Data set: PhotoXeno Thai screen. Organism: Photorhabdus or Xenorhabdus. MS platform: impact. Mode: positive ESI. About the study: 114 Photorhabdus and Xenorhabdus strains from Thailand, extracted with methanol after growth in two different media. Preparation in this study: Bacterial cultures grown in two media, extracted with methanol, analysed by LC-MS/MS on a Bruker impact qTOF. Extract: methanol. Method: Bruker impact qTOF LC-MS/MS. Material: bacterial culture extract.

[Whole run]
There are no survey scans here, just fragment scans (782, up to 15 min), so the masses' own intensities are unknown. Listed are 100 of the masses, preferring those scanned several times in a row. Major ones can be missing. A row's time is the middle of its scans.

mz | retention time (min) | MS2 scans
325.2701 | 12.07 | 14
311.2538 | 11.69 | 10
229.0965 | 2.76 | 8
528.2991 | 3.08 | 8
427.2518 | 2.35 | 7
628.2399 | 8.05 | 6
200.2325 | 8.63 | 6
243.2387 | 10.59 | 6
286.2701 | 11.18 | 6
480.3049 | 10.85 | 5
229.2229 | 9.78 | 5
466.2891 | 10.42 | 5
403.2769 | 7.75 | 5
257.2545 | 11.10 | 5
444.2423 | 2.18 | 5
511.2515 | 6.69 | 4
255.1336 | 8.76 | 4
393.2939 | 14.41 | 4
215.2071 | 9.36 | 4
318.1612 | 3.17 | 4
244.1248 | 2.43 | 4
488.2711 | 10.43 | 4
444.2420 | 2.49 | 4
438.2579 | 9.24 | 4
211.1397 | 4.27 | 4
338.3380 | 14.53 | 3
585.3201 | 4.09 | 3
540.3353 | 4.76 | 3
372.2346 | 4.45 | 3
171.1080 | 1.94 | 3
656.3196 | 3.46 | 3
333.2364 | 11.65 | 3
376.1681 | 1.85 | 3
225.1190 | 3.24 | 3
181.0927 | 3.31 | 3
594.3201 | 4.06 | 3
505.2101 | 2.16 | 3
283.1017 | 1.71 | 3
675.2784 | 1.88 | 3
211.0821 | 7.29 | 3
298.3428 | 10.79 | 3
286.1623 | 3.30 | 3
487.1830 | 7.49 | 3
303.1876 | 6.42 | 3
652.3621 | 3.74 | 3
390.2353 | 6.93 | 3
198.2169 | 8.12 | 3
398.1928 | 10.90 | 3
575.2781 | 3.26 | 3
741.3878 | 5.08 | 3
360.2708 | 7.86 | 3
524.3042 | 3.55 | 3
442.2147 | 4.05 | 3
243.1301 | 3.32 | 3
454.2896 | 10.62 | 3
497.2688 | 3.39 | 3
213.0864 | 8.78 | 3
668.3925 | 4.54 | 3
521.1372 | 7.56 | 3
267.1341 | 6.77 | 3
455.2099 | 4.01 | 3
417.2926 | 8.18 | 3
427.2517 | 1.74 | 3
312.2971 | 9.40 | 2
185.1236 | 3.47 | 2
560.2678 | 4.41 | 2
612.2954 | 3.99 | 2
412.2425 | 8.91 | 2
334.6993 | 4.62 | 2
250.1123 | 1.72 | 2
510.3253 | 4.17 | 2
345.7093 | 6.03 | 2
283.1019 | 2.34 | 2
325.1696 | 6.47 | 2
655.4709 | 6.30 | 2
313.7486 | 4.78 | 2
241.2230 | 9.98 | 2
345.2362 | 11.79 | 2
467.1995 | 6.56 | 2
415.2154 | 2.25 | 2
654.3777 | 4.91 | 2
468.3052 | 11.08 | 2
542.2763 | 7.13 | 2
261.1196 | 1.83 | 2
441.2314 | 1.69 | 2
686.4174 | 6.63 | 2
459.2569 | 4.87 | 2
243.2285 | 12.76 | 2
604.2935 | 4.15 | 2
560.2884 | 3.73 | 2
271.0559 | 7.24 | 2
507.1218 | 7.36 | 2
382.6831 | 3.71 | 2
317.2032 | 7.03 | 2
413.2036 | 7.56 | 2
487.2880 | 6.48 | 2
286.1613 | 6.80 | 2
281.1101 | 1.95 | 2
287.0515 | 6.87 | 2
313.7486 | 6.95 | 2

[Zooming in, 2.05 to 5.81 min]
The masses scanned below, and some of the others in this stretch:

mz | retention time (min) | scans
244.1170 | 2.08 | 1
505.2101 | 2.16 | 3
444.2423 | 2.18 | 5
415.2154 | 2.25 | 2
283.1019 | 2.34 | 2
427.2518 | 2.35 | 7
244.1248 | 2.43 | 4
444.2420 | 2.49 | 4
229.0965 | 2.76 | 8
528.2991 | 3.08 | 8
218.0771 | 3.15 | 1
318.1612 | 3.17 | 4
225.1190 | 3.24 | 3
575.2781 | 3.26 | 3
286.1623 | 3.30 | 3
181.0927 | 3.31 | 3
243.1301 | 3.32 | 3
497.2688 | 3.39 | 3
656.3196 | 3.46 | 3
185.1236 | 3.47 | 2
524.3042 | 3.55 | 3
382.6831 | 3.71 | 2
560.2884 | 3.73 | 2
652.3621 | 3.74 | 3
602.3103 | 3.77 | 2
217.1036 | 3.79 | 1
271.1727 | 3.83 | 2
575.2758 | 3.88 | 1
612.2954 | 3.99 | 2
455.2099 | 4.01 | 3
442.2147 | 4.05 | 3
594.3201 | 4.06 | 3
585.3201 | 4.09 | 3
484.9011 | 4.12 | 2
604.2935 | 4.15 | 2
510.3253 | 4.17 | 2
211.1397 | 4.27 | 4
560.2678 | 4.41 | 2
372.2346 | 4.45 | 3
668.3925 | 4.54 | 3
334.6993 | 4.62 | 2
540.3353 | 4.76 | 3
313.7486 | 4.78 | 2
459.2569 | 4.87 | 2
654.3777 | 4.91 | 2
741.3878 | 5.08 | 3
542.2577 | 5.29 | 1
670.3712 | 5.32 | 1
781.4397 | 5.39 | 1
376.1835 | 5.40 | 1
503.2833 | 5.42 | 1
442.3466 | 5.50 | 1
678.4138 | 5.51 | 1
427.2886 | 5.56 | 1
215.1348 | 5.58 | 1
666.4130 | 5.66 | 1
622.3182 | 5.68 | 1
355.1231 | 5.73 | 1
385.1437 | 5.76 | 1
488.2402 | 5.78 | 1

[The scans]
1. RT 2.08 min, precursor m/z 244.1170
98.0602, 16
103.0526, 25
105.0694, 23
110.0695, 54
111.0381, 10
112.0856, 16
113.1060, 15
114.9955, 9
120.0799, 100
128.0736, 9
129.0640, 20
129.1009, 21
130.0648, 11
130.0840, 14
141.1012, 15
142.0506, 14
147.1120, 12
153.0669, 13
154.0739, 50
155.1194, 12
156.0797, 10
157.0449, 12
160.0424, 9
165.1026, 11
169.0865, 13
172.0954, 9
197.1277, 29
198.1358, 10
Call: Losses from the precursor: C2H5NO2 to 169.0865, C6H10O4 to 98.0602. By mass alone: 130.0648 C9H8N+, 113.1060 C6H13N2+. Formula: undetermined. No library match.

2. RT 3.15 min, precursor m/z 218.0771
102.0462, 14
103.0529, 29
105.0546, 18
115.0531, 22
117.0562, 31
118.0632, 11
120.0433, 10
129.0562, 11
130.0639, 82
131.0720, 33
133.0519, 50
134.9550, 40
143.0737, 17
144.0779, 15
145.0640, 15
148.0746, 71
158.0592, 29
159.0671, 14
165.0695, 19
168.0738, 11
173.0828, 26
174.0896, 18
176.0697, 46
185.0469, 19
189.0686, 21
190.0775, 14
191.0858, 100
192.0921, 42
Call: C12H12NO3+; most likely C12H11NO3 as [M+H]+. No structure assigned.
Annotated peaks:
  103.0529 C8H7+
  115.0531 C9H7+
  118.0632 C8H8N+
  120.0433 C7H6NO+ (loss of C5H6O2)
  130.0639 C9H8N+ (loss of C3H4O3)
  145.0640 C10H9O+ (loss of C2H3NO2)
  148.0746 C9H10NO+ (loss of C3H2O2)
  158.0592 C10H8NO+ (loss of C2H4O2)
  174.0896 C11H12NO+ (loss of CO2)
  176.0697 C10H10NO2+ (loss of C2H2O)

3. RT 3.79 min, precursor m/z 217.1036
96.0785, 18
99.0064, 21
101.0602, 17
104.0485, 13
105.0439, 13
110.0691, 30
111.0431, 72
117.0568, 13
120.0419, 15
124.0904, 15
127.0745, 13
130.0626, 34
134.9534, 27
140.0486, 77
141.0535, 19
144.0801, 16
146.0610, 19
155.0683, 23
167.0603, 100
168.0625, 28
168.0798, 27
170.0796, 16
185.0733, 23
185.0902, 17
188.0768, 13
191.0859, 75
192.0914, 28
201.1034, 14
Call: Tentative composition C9H14N4NaO+. This scan alone may not settle the call. Much of the strong signal is not assigned to this ion.

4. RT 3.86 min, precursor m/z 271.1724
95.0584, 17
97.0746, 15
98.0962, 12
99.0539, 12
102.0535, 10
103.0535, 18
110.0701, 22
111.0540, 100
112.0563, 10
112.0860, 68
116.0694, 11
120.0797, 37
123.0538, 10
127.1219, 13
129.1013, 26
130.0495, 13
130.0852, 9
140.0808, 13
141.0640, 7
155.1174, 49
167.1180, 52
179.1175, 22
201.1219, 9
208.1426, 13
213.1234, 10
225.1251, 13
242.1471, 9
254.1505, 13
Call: By mass alone: 127.1219 C7H15N2+, 116.0694 C5H10NO2+, 102.0535 C4H8NO2+, 98.0962 C6H12N+. Formula: undetermined. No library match.

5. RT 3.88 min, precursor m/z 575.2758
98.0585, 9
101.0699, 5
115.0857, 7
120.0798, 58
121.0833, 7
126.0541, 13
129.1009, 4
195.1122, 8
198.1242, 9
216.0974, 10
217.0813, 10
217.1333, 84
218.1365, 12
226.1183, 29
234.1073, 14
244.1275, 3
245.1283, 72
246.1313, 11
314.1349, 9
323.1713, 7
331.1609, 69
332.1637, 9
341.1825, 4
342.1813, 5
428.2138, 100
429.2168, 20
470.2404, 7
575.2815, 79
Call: Likely NC(=O)CCC(NC(=O)C1CCCN1C(=O)C1CCCN1C(=O)C(N)Cc1ccccc1)C(=O)NC(CO)C(=O)O or a close isomer (C27H38N6O8, [M+H]+). Class: Polypeptides.
Annotated peaks:
  98.0585 C5H8NO+
  101.0699 C4H9N2O+
  115.0857 C5H11N2O+
  126.0541 C6H8NO2+
  195.1122 C10H15N2O2+
  216.0974 C8H14N3O4+
  217.1333 C13H17N2O+
  226.1183 C10H16N3O3+
  234.1073 C8H16N3O5+
  470.2404 C24H32N5O5+
  575.2815 C27H39N6O8+ (precursor)

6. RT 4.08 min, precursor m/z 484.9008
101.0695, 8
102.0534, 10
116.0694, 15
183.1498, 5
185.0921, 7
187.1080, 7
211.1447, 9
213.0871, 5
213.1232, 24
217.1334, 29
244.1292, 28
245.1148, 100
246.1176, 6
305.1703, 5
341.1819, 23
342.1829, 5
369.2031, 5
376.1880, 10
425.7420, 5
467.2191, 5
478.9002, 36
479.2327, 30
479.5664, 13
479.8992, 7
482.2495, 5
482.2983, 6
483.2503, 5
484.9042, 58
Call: By mass alone: 116.0694 C5H10NO2+, 102.0534 C4H8NO2+, 101.0695 C4H9N2O+. Formula: undetermined. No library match.

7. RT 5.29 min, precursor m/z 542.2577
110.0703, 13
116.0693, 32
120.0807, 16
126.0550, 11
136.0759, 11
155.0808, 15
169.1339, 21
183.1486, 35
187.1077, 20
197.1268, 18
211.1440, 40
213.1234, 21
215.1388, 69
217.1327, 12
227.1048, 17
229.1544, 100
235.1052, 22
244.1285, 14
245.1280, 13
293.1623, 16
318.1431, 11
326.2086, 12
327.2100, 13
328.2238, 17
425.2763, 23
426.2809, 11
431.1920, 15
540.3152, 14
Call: By mass alone: 116.0693 C5H10NO2+. Formula: undetermined. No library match.

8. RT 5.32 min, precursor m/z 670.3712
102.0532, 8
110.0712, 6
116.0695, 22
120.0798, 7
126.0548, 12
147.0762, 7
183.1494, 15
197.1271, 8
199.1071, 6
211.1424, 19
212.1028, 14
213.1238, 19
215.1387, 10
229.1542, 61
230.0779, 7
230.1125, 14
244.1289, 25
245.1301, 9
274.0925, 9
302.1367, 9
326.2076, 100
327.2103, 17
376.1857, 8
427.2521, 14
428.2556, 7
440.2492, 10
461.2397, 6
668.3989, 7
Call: By mass alone: 116.0695 C5H10NO2+, 102.0532 C4H8NO2+. Formula: undetermined. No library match.

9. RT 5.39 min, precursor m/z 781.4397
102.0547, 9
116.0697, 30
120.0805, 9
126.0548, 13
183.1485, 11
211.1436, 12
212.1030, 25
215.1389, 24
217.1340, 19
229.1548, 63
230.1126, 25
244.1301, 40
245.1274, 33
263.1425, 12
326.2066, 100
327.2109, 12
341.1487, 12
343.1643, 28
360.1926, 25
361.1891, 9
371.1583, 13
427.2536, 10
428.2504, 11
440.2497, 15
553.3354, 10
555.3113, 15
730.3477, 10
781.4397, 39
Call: By mass alone: 116.0697 C5H10NO2+, 102.0547 C4H8NO2+. Formula: undetermined. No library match.

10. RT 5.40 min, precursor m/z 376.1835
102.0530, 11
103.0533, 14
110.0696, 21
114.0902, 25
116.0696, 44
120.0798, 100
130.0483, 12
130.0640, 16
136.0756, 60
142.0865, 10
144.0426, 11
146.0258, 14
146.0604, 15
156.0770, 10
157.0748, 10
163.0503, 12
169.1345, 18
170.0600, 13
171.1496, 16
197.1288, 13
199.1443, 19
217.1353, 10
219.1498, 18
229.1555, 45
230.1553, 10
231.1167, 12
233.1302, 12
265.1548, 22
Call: By mass alone: 169.1345 C9H17N2O+, 116.0696 C5H10NO2+, 102.0530 C4H8NO2+. Tentative formulas, best first: C19H26N3O5+, score 0.25. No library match.

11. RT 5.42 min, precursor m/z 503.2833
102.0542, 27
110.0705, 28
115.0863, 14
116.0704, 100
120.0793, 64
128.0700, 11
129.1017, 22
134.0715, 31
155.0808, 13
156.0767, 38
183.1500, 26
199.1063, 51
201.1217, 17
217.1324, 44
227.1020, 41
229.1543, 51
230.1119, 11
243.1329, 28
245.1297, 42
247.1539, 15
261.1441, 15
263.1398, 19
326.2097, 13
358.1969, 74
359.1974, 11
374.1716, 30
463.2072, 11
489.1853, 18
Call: Tentative composition C24H40N4NaO6+. Another ion of the same compound would help confirm this.
Annotated peaks:
  102.0542 C4H8NO2+
  110.0705 C5H8N3+
  115.0863 C5H11N2O+
  116.0704 C5H10NO2+
  128.0700 C6H10NO2+
  129.1017 C6H13N2O+
  134.0715 C7H8N3+
  183.1500 C10H19N2O+

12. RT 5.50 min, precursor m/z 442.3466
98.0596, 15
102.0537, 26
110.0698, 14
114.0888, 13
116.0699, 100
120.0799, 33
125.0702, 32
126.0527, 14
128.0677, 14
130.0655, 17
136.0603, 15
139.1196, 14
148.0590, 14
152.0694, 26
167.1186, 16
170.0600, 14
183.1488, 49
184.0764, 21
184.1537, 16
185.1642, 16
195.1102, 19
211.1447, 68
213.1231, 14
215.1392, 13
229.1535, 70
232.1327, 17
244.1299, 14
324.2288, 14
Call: By mass alone: 167.1186 C9H15N2O+, 116.0699 C5H10NO2+, 102.0537 C4H8NO2+. Formula: undetermined. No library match.

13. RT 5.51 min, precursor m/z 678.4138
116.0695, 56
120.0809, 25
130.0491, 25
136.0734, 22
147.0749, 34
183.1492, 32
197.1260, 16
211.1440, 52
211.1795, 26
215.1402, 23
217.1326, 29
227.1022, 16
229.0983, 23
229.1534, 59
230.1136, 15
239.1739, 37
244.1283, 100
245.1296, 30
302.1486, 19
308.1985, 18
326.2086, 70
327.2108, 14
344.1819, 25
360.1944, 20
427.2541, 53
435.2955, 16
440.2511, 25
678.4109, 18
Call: By mass alone: 116.0695 C5H10NO2+. Formula: undetermined. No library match.

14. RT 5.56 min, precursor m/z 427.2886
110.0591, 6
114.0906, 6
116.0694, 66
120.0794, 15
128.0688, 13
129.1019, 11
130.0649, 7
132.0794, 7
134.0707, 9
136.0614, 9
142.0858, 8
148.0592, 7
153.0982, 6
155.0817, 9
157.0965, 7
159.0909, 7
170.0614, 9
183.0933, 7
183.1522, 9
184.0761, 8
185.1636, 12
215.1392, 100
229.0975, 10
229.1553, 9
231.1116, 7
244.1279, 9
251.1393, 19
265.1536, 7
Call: By mass alone: 116.0694 C5H10NO2+. Formula: undetermined. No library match.

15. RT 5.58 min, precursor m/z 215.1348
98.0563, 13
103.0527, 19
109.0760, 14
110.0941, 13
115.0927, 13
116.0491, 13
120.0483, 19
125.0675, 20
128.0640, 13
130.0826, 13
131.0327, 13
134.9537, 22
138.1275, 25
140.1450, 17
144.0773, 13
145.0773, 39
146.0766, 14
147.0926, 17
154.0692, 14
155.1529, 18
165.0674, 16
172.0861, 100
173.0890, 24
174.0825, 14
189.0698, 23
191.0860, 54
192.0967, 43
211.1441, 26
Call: By mass alone: 138.1275 C9H16N+, 109.0760 C6H9N2+. Formula: undetermined. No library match.

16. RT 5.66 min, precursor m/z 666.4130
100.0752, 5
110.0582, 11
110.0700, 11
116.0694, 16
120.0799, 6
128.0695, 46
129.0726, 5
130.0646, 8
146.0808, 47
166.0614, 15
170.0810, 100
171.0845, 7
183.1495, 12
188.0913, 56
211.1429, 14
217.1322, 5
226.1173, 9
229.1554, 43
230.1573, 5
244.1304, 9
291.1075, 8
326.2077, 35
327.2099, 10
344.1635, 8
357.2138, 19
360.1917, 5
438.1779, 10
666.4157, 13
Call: C32H56N7O8+; most likely C32H55N7O8 as [M+H]+. No structure assigned. This scan alone may not settle the call.
Annotated peaks:
  100.0752 C5H10NO+
  110.0700 C5H8N3+
  116.0694 C5H10NO2+
  128.0695 C6H10NO2+
  130.0646 C9H8N+
  146.0808 C6H12NO3+
  170.0810 C8H12NO3+
  183.1495 C10H19N2O+
  211.1429 C11H19N2O2+
  217.1322 C13H17N2O+
  226.1173 C10H16N3O3+
  666.4157 C32H56N7O8+ (precursor)

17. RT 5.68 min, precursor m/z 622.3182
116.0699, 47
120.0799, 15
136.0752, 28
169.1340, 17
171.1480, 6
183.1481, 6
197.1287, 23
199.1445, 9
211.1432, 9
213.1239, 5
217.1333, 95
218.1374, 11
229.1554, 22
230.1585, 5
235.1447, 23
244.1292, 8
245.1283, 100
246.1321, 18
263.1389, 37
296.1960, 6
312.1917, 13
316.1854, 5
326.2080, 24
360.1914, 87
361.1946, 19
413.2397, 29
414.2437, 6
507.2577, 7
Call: Tentatively CC(C)C(NC(=O)C(N)Cc1ccc(O)cc1)C(=O)N1CCCC1C(=O)NC(Cc1ccccc1)C(=O)N1CCCC1C(=O)O or a related isomer (C33H43N5O7, [M+H]+).
Annotated peaks:
  116.0699 C5H10NO2+
  136.0752 C8H10NO+
  169.1340 C9H17N2O+
  171.1480 C9H19N2O+
  183.1481 C10H19N2O+
  197.1287 C10H17N2O2+
  199.1445 C10H19N2O2+
  211.1432 C11H19N2O2+
  217.1333 C13H17N2O+
  507.2577 C28H35N4O5+
Structure candidates for C33H43N5O7 [M+H]+, most likely first:
  CC(C)C(NC(=O)C(N)Cc1ccc(O)cc1)C(=O)N1CCCC1C(=O)NC(Cc1ccccc1)C(=O)N1CCCC1C(=O)O: 41%
  CC(C)C(N)C(=O)NC(Cc1ccc(O)cc1)C(=O)N1CCCC1C(=O)NC(Cc1ccccc1)C(=O)N1CCCC1C(=O)O (in silico): 8%
  other: 51%

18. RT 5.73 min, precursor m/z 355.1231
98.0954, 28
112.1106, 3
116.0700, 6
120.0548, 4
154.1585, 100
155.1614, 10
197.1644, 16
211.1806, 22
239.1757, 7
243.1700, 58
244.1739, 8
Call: By mass alone: 154.1585 C10H20N+, 116.0700 C5H10NO2+, 98.0954 C6H12N+. Formula: undetermined. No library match.

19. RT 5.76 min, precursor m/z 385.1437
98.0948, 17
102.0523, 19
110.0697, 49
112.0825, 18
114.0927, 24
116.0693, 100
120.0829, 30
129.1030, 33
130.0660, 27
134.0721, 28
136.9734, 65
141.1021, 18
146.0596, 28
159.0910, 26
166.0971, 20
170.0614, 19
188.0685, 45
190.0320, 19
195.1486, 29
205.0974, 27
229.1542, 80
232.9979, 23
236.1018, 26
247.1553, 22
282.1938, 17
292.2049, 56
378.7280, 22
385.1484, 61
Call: By mass alone: 116.0693 C5H10NO2+, 98.0948 C6H12N+. Formula: undetermined. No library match.

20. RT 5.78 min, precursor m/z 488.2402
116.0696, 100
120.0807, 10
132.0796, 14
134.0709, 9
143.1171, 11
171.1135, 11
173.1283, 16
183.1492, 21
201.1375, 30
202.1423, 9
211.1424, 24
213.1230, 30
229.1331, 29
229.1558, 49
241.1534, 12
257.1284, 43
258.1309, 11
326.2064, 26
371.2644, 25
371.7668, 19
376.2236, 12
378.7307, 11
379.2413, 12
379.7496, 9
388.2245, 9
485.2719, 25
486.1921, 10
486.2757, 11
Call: By mass alone: 116.0696 C5H10NO2+. Formula: undetermined. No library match.

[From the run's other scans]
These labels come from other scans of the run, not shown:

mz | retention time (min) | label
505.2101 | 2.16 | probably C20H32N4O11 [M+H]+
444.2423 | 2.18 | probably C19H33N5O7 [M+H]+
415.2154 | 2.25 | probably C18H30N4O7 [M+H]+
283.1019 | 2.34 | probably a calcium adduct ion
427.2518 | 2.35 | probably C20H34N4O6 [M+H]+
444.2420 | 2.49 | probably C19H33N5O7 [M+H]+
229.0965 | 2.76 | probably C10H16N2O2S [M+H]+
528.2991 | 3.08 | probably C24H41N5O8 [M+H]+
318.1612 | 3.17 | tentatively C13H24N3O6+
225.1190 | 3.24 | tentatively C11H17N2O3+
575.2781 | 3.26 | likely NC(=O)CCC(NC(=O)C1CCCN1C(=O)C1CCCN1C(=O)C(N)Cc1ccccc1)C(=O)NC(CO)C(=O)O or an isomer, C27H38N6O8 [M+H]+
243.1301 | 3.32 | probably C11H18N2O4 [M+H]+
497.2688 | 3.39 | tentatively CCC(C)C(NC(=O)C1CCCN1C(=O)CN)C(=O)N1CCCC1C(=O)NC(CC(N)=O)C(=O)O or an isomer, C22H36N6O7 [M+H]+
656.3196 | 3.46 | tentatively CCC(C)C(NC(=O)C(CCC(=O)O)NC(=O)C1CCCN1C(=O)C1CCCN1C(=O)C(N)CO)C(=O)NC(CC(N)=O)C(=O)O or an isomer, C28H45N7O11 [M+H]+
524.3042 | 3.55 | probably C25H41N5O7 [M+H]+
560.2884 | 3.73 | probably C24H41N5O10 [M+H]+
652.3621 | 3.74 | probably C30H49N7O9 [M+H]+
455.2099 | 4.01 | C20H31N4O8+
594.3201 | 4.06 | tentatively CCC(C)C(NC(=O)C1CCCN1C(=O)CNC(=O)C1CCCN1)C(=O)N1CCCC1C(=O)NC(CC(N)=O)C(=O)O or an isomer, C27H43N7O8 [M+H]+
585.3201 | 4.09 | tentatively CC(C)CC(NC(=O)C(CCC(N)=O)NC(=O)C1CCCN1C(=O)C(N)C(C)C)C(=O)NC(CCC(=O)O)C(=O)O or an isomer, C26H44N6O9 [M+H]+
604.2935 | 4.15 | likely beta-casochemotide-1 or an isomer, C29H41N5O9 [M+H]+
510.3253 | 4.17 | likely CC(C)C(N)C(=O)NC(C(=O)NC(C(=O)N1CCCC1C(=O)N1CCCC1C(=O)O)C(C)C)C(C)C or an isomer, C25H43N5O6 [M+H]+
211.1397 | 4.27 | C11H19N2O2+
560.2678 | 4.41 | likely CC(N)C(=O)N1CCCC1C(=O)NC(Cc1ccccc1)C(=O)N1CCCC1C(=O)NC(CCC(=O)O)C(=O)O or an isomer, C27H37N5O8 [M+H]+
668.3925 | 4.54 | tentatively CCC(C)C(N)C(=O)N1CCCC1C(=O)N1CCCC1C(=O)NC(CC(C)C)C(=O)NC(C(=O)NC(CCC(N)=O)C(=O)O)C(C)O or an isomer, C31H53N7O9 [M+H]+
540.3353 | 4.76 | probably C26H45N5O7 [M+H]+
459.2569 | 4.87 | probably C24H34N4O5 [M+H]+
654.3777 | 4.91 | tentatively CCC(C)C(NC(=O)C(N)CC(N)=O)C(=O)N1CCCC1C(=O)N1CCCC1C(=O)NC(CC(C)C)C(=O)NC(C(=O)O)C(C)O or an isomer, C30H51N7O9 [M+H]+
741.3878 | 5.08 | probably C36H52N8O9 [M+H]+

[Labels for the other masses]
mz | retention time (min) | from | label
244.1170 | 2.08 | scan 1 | no label
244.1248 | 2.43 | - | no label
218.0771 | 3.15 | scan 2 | probably C12H11NO3 [M+H]+
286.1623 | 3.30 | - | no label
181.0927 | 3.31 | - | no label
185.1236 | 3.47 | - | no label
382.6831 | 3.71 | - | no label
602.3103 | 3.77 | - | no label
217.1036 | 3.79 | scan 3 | tentatively C9H14N4NaO+ (the spectrum may be mixed)
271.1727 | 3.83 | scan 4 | no label
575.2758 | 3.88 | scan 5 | likely NC(=O)CCC(NC(=O)C1CCCN1C(=O)C1CCCN1C(=O)C(N)Cc1ccccc1)C(=O)NC(CO)C(=O)O or an isomer, C27H38N6O8 [M+H]+
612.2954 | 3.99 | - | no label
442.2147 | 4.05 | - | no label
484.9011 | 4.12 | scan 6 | no label
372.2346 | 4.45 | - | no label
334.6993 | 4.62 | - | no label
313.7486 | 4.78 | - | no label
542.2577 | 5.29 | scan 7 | no label
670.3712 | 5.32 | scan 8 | no label
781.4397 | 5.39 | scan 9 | no label
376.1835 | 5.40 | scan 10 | no label
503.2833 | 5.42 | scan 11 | tentatively C24H40N4NaO6+
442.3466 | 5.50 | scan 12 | no label
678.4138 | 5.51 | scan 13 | no label
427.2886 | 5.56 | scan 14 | no label
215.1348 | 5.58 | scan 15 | no label
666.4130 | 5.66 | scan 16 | probably C32H55N7O8 [M+H]+
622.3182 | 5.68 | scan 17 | tentatively CC(C)C(NC(=O)C(N)Cc1ccc(O)cc1)C(=O)N1CCCC1C(=O)NC(Cc1ccccc1)C(=O)N1CCCC1C(=O)O or an isomer, C33H43N5O7 [M+H]+
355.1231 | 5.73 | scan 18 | no label
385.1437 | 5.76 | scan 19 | no label
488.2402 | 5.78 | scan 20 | no label